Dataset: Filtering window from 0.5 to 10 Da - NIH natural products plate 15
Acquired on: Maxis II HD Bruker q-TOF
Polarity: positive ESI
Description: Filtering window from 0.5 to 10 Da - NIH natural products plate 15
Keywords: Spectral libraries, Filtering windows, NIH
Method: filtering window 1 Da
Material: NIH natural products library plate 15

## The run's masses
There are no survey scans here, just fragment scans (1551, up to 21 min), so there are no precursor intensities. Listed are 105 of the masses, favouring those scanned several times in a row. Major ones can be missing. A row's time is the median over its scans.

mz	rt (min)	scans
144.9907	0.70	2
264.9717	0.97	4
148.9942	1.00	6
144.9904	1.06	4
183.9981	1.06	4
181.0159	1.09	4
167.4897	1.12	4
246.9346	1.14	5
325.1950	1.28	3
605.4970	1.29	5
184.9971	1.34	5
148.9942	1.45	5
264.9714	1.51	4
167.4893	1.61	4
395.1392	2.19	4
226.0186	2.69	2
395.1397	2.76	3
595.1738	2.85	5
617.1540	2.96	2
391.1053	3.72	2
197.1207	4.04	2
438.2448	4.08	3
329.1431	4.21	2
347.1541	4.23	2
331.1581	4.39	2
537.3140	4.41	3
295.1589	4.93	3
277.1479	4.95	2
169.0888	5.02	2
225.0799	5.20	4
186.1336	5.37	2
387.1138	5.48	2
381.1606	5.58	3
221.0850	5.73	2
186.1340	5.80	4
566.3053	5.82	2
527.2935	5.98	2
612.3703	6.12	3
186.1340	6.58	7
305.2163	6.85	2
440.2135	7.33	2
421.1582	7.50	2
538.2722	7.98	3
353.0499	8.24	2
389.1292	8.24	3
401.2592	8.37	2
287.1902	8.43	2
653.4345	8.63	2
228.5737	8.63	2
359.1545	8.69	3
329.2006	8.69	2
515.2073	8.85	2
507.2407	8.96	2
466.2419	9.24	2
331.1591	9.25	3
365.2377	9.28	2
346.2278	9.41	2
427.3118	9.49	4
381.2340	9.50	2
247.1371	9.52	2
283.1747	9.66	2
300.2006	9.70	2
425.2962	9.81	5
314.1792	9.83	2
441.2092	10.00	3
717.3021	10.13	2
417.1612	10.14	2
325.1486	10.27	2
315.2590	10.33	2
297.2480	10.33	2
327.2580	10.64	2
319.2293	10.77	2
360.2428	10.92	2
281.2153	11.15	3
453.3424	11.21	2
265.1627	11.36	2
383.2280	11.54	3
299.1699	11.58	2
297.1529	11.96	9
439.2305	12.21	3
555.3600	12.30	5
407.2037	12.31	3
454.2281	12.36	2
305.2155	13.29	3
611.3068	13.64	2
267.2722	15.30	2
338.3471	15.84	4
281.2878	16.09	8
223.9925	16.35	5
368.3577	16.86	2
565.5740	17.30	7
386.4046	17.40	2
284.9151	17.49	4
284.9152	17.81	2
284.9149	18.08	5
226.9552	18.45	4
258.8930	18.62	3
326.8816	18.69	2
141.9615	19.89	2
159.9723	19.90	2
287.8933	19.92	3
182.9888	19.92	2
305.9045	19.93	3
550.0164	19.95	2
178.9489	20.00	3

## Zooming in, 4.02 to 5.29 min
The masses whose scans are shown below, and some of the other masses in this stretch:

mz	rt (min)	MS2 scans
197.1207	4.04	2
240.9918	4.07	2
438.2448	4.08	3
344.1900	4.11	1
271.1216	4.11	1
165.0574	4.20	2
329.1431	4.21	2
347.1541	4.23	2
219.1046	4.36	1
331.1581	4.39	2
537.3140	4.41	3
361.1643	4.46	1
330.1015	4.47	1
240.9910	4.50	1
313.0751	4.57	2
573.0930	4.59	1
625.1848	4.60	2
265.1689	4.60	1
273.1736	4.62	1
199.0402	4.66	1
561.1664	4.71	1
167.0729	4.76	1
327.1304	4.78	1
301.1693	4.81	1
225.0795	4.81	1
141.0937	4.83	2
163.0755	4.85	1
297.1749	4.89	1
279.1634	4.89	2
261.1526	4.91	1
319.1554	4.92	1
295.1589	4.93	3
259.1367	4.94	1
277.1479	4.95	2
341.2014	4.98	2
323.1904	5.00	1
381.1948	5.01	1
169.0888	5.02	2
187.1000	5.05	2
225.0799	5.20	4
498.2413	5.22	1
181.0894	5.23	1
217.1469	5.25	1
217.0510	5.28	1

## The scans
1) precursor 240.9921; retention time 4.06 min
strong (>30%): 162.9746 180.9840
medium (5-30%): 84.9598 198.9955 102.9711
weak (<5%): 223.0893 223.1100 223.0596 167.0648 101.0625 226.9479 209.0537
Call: Reads as inorganic or metal-containing ion. (p = 0.80)

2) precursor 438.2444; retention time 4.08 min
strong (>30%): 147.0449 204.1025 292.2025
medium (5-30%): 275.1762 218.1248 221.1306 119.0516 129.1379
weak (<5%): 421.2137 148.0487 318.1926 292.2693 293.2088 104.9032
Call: [M+H]+ of C25H31N3O4; best candidate, uncertain: Dicoumaroyl Spermidine, O=C(C=Cc1ccc(O)cc1)NCCCCNCCCNC(=O)C=Cc1ccc(O)cc1. (p = 0.51).
Chance of each structure for C25H31N3O4 [M+H]+:
Dicoumaroyl Spermidine, O=C(C=Cc1ccc(O)cc1)NCCCCNCCCNC(=O)C=Cc1ccc(O)cc1 (0.51)
O=C1CC(c2ccc(O)cc2)NCCCN(C(=O)C=Cc2ccc(O)cc2)CCCCN1 (0.09)
O=C1CC(c2ccc(O)cc2)NCCCCN(C(=O)C=Cc2ccc(O)cc2)CCCN1 (in silico) (0.03)
none of these (0.37)
Assigned peaks:
129.1379 = C7H17N2+
147.0449 = C9H7O2+
204.1025 = C12H14NO2+
221.1306 = C12H17N2O2+
275.1762 = C16H23N2O2+
292.2025 = C16H26N3O2+
421.2137 = C25H29N2O4+

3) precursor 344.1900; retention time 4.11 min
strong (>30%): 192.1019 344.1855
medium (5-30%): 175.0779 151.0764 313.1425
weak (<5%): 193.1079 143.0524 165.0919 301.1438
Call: Composition C20H26NO4+; not identified further. (p = 1.00).
Assigned peaks:
151.0764 = C9H11O2+
192.1019 = C11H14NO2+
313.1425 = C19H21O4+
344.1855 = C20H26NO4+ (precursor)

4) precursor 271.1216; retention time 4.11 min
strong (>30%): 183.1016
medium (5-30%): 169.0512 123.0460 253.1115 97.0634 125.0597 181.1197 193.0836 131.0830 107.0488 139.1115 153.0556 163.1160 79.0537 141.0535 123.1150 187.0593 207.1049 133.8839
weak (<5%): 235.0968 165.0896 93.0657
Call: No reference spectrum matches. Candidate ion formulas, none certain: C14H15N4O2+ 0.17. Mass differences fit H2O to 253.1115.

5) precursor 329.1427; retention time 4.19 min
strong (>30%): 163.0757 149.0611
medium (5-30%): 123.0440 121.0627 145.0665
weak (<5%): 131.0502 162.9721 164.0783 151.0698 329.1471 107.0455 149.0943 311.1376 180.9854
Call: Composition C19H21O5+; not identified further. This scan alone may not settle the call. (p = 0.95).
Chance of each structure:
1,7-bis(3,4-dihydroxyphenyl)-6-hydroxyheptan-3-one, O=C(CCc1ccc(O)c(O)c1)CCC(O)Cc1ccc(O)c(O)c1 as [M+H-H2O]+ (0.26)
Hirsutanonol, O=C(CCc1ccc(O)c(O)c1)CC(O)CCc1ccc(O)c(O)c1 as [M+H-H2O]+ (0.09)
hirsutanone, O=C(C=CCCc1ccc(O)c(O)c1)CCc1ccc(O)c(O)c1 as [M+H]+ (0.05)
none of these (0.60)
Assigned peaks:
123.0440 = C7H7O2+
131.0502 = C9H7O+
149.0611 = C9H9O2+
163.0757 = C10H11O2+

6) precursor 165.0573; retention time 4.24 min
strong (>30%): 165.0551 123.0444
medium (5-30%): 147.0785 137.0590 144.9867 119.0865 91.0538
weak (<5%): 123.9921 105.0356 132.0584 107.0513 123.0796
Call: Composition C9H9O3+; not identified further. (p = 0.91).
Assigned peaks:
91.0538 = C7H7+
123.0444 = C7H7O2+
137.0590 = C8H9O2+
165.0551 = C9H9O3+ (precursor)

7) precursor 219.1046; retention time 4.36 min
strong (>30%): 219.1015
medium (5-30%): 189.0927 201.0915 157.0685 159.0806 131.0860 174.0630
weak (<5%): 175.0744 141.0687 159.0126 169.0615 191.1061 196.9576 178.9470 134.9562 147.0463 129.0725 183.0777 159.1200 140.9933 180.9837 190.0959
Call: Composition C13H15O3+; not identified further. This scan alone may not settle the call. (p = 0.95).
Chance of each structure for C13H16O4 [M+H-H2O]+:
CC(=O)c1ccc2c(c1)C(O)C(C(C)(C)O)O2 (0.14)
none of these (0.86)
Assigned peaks:
131.0860 = C10H11+
159.0806 = C11H11O+
175.0744 = C11H11O2+
189.0927 = C12H13O2+
191.1061 = C12H15O2+
201.0915 = C13H13O2+
219.1015 = C13H15O3+ (precursor)

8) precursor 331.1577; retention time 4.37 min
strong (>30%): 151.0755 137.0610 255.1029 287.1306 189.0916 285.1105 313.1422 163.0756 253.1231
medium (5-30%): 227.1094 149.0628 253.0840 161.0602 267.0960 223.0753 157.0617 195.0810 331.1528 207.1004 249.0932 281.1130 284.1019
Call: Likely formula C19H22O5 ([M+H]+, ion C19H23O5+). (p = 0.84).
Assigned peaks:
137.0610 = C8H9O2+
151.0755 = C9H11O2+
161.0602 = C10H9O2+
163.0756 = C10H11O2+
189.0916 = C12H13O2+
195.0810 = C14H11O+
207.1004 = C12H15O3+
249.0932 = C17H13O2+
253.1231 = C17H17O2+
255.1029 = C16H15O3+
285.1105 = C17H17O4+
287.1306 = C17H19O4+
313.1422 = C19H21O4+
331.1528 = C19H23O5+ (precursor)

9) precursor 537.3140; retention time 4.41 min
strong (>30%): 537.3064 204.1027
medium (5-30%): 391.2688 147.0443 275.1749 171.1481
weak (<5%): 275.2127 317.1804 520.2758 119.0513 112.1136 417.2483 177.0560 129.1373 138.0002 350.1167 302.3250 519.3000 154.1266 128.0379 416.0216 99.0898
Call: Likely formula C30H40N4O5 ([M+H]+, ion C30H41N4O5+). (p = 0.96).
Assigned peaks:
112.1136 = C7H14N+
147.0443 = C9H7O2+
204.1027 = C12H14NO2+
275.1749 = C16H23N2O2+
275.2127 = C17H27N2O+
317.1804 = C13H25N4O5+
391.2688 = C21H35N4O3+
417.2483 = C22H33N4O4+
537.3064 = C30H41N4O5+ (precursor)

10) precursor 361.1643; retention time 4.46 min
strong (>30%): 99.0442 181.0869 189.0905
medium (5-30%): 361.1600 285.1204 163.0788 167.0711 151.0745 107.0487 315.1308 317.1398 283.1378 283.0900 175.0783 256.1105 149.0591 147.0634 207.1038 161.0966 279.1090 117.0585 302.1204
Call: Best ion formula, uncertain: C20H25O6+. This scan alone may not settle the call. (p = 0.88).
Assigned peaks:
99.0442 = C5H7O2+
107.0487 = C7H7O+
149.0591 = C9H9O2+
151.0745 = C9H11O2+
161.0966 = C11H13O+
167.0711 = C9H11O3+
181.0869 = C10H13O3+
189.0905 = C12H13O2+
317.1398 = C18H21O5+

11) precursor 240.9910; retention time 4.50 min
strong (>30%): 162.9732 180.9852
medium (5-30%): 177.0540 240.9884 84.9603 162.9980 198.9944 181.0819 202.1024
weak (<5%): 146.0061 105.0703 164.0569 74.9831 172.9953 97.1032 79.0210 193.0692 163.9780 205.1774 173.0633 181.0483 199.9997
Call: Reads as inorganic or metal-containing ion. (p = 0.80)

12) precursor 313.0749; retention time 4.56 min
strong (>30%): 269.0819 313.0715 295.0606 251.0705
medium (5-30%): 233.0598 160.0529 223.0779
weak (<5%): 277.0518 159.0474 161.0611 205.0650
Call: Tentatively O=C(O)c1cc(-c2ccc(O)c(O)c2)c2cc(O)c(O)cc2c1 or a related isomer (C17H12O6, [M+H]+). (p = 0.51).
Chance of each structure for C17H12O6 [M+H]+:
O=C(O)c1cc(-c2ccc(O)c(O)c2)c2cc(O)c(O)cc2c1 (0.37)
O=C(O)c1ccc2c(-c3ccc(O)c(O)c3)cc(O)c(O)c2c1 (0.04)
none of these (0.59)
Assigned peaks:
233.0598 = C16H9O2+
251.0705 = C16H11O3+
269.0819 = C16H13O4+
295.0606 = C17H11O5+
313.0715 = C17H13O6+ (precursor)

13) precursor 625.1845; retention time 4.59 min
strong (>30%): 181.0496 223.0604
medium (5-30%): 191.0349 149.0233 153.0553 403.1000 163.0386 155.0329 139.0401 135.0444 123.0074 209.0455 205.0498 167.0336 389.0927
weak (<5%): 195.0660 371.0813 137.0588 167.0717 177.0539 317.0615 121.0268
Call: Composition C28H33O16+; not identified further. (p = 0.99).
Assigned peaks:
135.0444 = C8H7O2+
137.0588 = C8H9O2+
139.0401 = C7H7O3+
149.0233 = C8H5O3+
153.0553 = C8H9O3+
163.0386 = C9H7O3+
167.0336 = C8H7O4+
181.0496 = C9H9O4+
191.0349 = C10H7O4+
195.0660 = C10H11O4+
205.0498 = C11H9O4+
209.0455 = C10H9O5+
223.0604 = C11H11O5+
371.0813 = C12H19O13+
389.0927 = C12H21O14+
403.1000 = C20H19O9+

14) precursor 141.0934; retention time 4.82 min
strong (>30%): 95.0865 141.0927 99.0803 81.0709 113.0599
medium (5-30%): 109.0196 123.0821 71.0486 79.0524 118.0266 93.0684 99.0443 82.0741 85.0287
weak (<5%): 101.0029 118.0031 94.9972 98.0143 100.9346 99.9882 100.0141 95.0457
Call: Likely formula C8H12O2 ([M+H]+, ion C8H13O2+). (p = 0.78).
Assigned peaks:
71.0486 = C4H7O+
81.0709 = C6H9+
85.0287 = C4H5O2+
95.0865 = C7H11+
99.0443 = C5H7O2+
99.0803 = C6H11O+
113.0599 = C6H9O2+
141.0927 = C8H13O2+ (precursor)

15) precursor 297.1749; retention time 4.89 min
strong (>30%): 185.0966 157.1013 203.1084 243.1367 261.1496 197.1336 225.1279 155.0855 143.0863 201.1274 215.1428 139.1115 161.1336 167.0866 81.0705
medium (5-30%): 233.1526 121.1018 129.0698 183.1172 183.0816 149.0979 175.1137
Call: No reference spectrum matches. No confident formula. By mass alone: 161.1336 C12H17+, 121.1018 C9H13+, 81.0705 C6H9+.

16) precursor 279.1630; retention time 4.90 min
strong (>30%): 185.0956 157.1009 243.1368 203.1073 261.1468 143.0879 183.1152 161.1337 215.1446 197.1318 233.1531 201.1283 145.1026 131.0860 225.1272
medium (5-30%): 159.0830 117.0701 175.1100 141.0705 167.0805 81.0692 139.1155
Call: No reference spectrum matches. Candidate ion formulas, none certain: C16H23O4+ 0.15. Mass differences fit CH2O2 + H2O to 215.1446. By mass alone: 161.1337 C12H17+, 145.1026 C11H13+, 131.0860 C10H11+, 117.0701 C9H9+.

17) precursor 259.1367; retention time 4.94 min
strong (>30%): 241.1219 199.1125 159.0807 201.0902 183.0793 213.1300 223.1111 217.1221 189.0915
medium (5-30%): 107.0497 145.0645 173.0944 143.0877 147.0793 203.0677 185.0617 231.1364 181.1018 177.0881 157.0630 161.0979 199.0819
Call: Composition C16H19O3+; not identified further. (p = 0.99).
Assigned peaks:
107.0497 = C7H7O+
145.0645 = C10H9O+
159.0807 = C11H11O+
181.1018 = C14H13+
189.0915 = C12H13O2+
199.1125 = C14H15O+
201.0902 = C13H13O2+
217.1221 = C14H17O2+
223.1111 = C16H15O+
241.1219 = C16H17O2+

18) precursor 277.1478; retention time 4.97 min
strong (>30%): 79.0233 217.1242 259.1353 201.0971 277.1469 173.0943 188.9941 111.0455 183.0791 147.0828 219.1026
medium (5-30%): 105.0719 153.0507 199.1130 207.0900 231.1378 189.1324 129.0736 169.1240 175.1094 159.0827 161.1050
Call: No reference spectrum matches. No confident formula. Mass differences fit H2O to 259.1353, C2H4O2 to 217.1242. By mass alone: 169.1240 C10H17O2+.

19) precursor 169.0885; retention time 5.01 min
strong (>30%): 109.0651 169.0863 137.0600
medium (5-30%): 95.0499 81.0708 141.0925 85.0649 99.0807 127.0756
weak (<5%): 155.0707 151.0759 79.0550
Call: Likely formula C9H12O3 ([M+H]+, ion C9H13O3+). (p = 0.86).
Assigned peaks:
81.0708 = C6H9+
85.0649 = C5H9O+
95.0499 = C6H7O+
99.0807 = C6H11O+
109.0651 = C7H9O+
127.0756 = C7H11O2+
137.0600 = C8H9O2+
141.0925 = C8H13O2+
169.0863 = C9H13O3+ (precursor)

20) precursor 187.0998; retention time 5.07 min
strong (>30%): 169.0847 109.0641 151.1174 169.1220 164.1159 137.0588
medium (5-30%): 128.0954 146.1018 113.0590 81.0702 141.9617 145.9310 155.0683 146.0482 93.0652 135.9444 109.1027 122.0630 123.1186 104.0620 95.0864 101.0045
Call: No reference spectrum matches. No confident formula. By mass alone: 109.1027 C8H13+, 95.0864 C7H11+, 81.0702 C6H9+.

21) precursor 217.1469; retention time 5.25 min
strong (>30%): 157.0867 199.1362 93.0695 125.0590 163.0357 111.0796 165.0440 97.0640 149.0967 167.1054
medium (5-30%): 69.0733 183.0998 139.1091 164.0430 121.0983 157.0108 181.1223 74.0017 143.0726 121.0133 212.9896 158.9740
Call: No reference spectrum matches. No confident formula. Mass differences fit H2O to 199.1362.

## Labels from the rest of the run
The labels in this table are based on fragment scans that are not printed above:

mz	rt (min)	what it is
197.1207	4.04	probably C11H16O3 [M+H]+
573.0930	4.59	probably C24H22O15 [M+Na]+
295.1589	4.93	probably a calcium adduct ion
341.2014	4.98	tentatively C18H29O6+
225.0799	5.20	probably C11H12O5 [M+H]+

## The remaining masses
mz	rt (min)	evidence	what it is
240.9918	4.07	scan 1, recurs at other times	probably an inorganic or metal-containing ion (perhaps background, or a peak's tail)
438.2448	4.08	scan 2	tentatively Dicoumaroyl Spermidine, C25H31N3O4 [M+H]+
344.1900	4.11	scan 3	C20H26NO4+
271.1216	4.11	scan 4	no label
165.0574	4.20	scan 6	C9H9O3+
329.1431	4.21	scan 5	probably C19H21O5+
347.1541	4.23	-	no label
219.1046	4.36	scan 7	probably C13H15O3+
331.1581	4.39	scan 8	probably C19H22O5 [M+H]+
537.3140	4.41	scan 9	probably C30H40N4O5 [M+H]+
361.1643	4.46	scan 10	tentatively C20H25O6+
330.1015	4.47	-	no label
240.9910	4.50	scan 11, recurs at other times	probably an inorganic or metal-containing ion (perhaps background, or a peak's tail)
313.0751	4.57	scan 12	tentatively O=C(O)c1cc(-c2ccc(O)c(O)c2)c2cc(O)c(O)cc2c1 or an isomer, C17H12O6 [M+H]+
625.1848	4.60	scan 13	C28H33O16+
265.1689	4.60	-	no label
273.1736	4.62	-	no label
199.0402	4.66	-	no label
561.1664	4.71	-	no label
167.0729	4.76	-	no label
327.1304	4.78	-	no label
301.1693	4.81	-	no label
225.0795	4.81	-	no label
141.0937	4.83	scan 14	probably C8H12O2 [M+H]+
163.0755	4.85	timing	probably [M+Na]+ of the molecule that gives 141.0937 (C8H12O2)
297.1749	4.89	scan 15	no label
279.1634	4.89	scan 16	no label
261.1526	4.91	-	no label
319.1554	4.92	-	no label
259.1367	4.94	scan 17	C16H19O3+
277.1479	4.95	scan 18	no label
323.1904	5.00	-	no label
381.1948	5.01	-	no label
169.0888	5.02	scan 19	probably C9H12O3 [M+H]+
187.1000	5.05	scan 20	no label
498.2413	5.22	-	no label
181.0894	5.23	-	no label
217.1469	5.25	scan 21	no label
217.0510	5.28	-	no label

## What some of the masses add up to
- At 4.83 min, 2 masses probably come from one molecule, C8H12O2: 141.0937 [M+H]+ and 163.0755 [M+Na]+.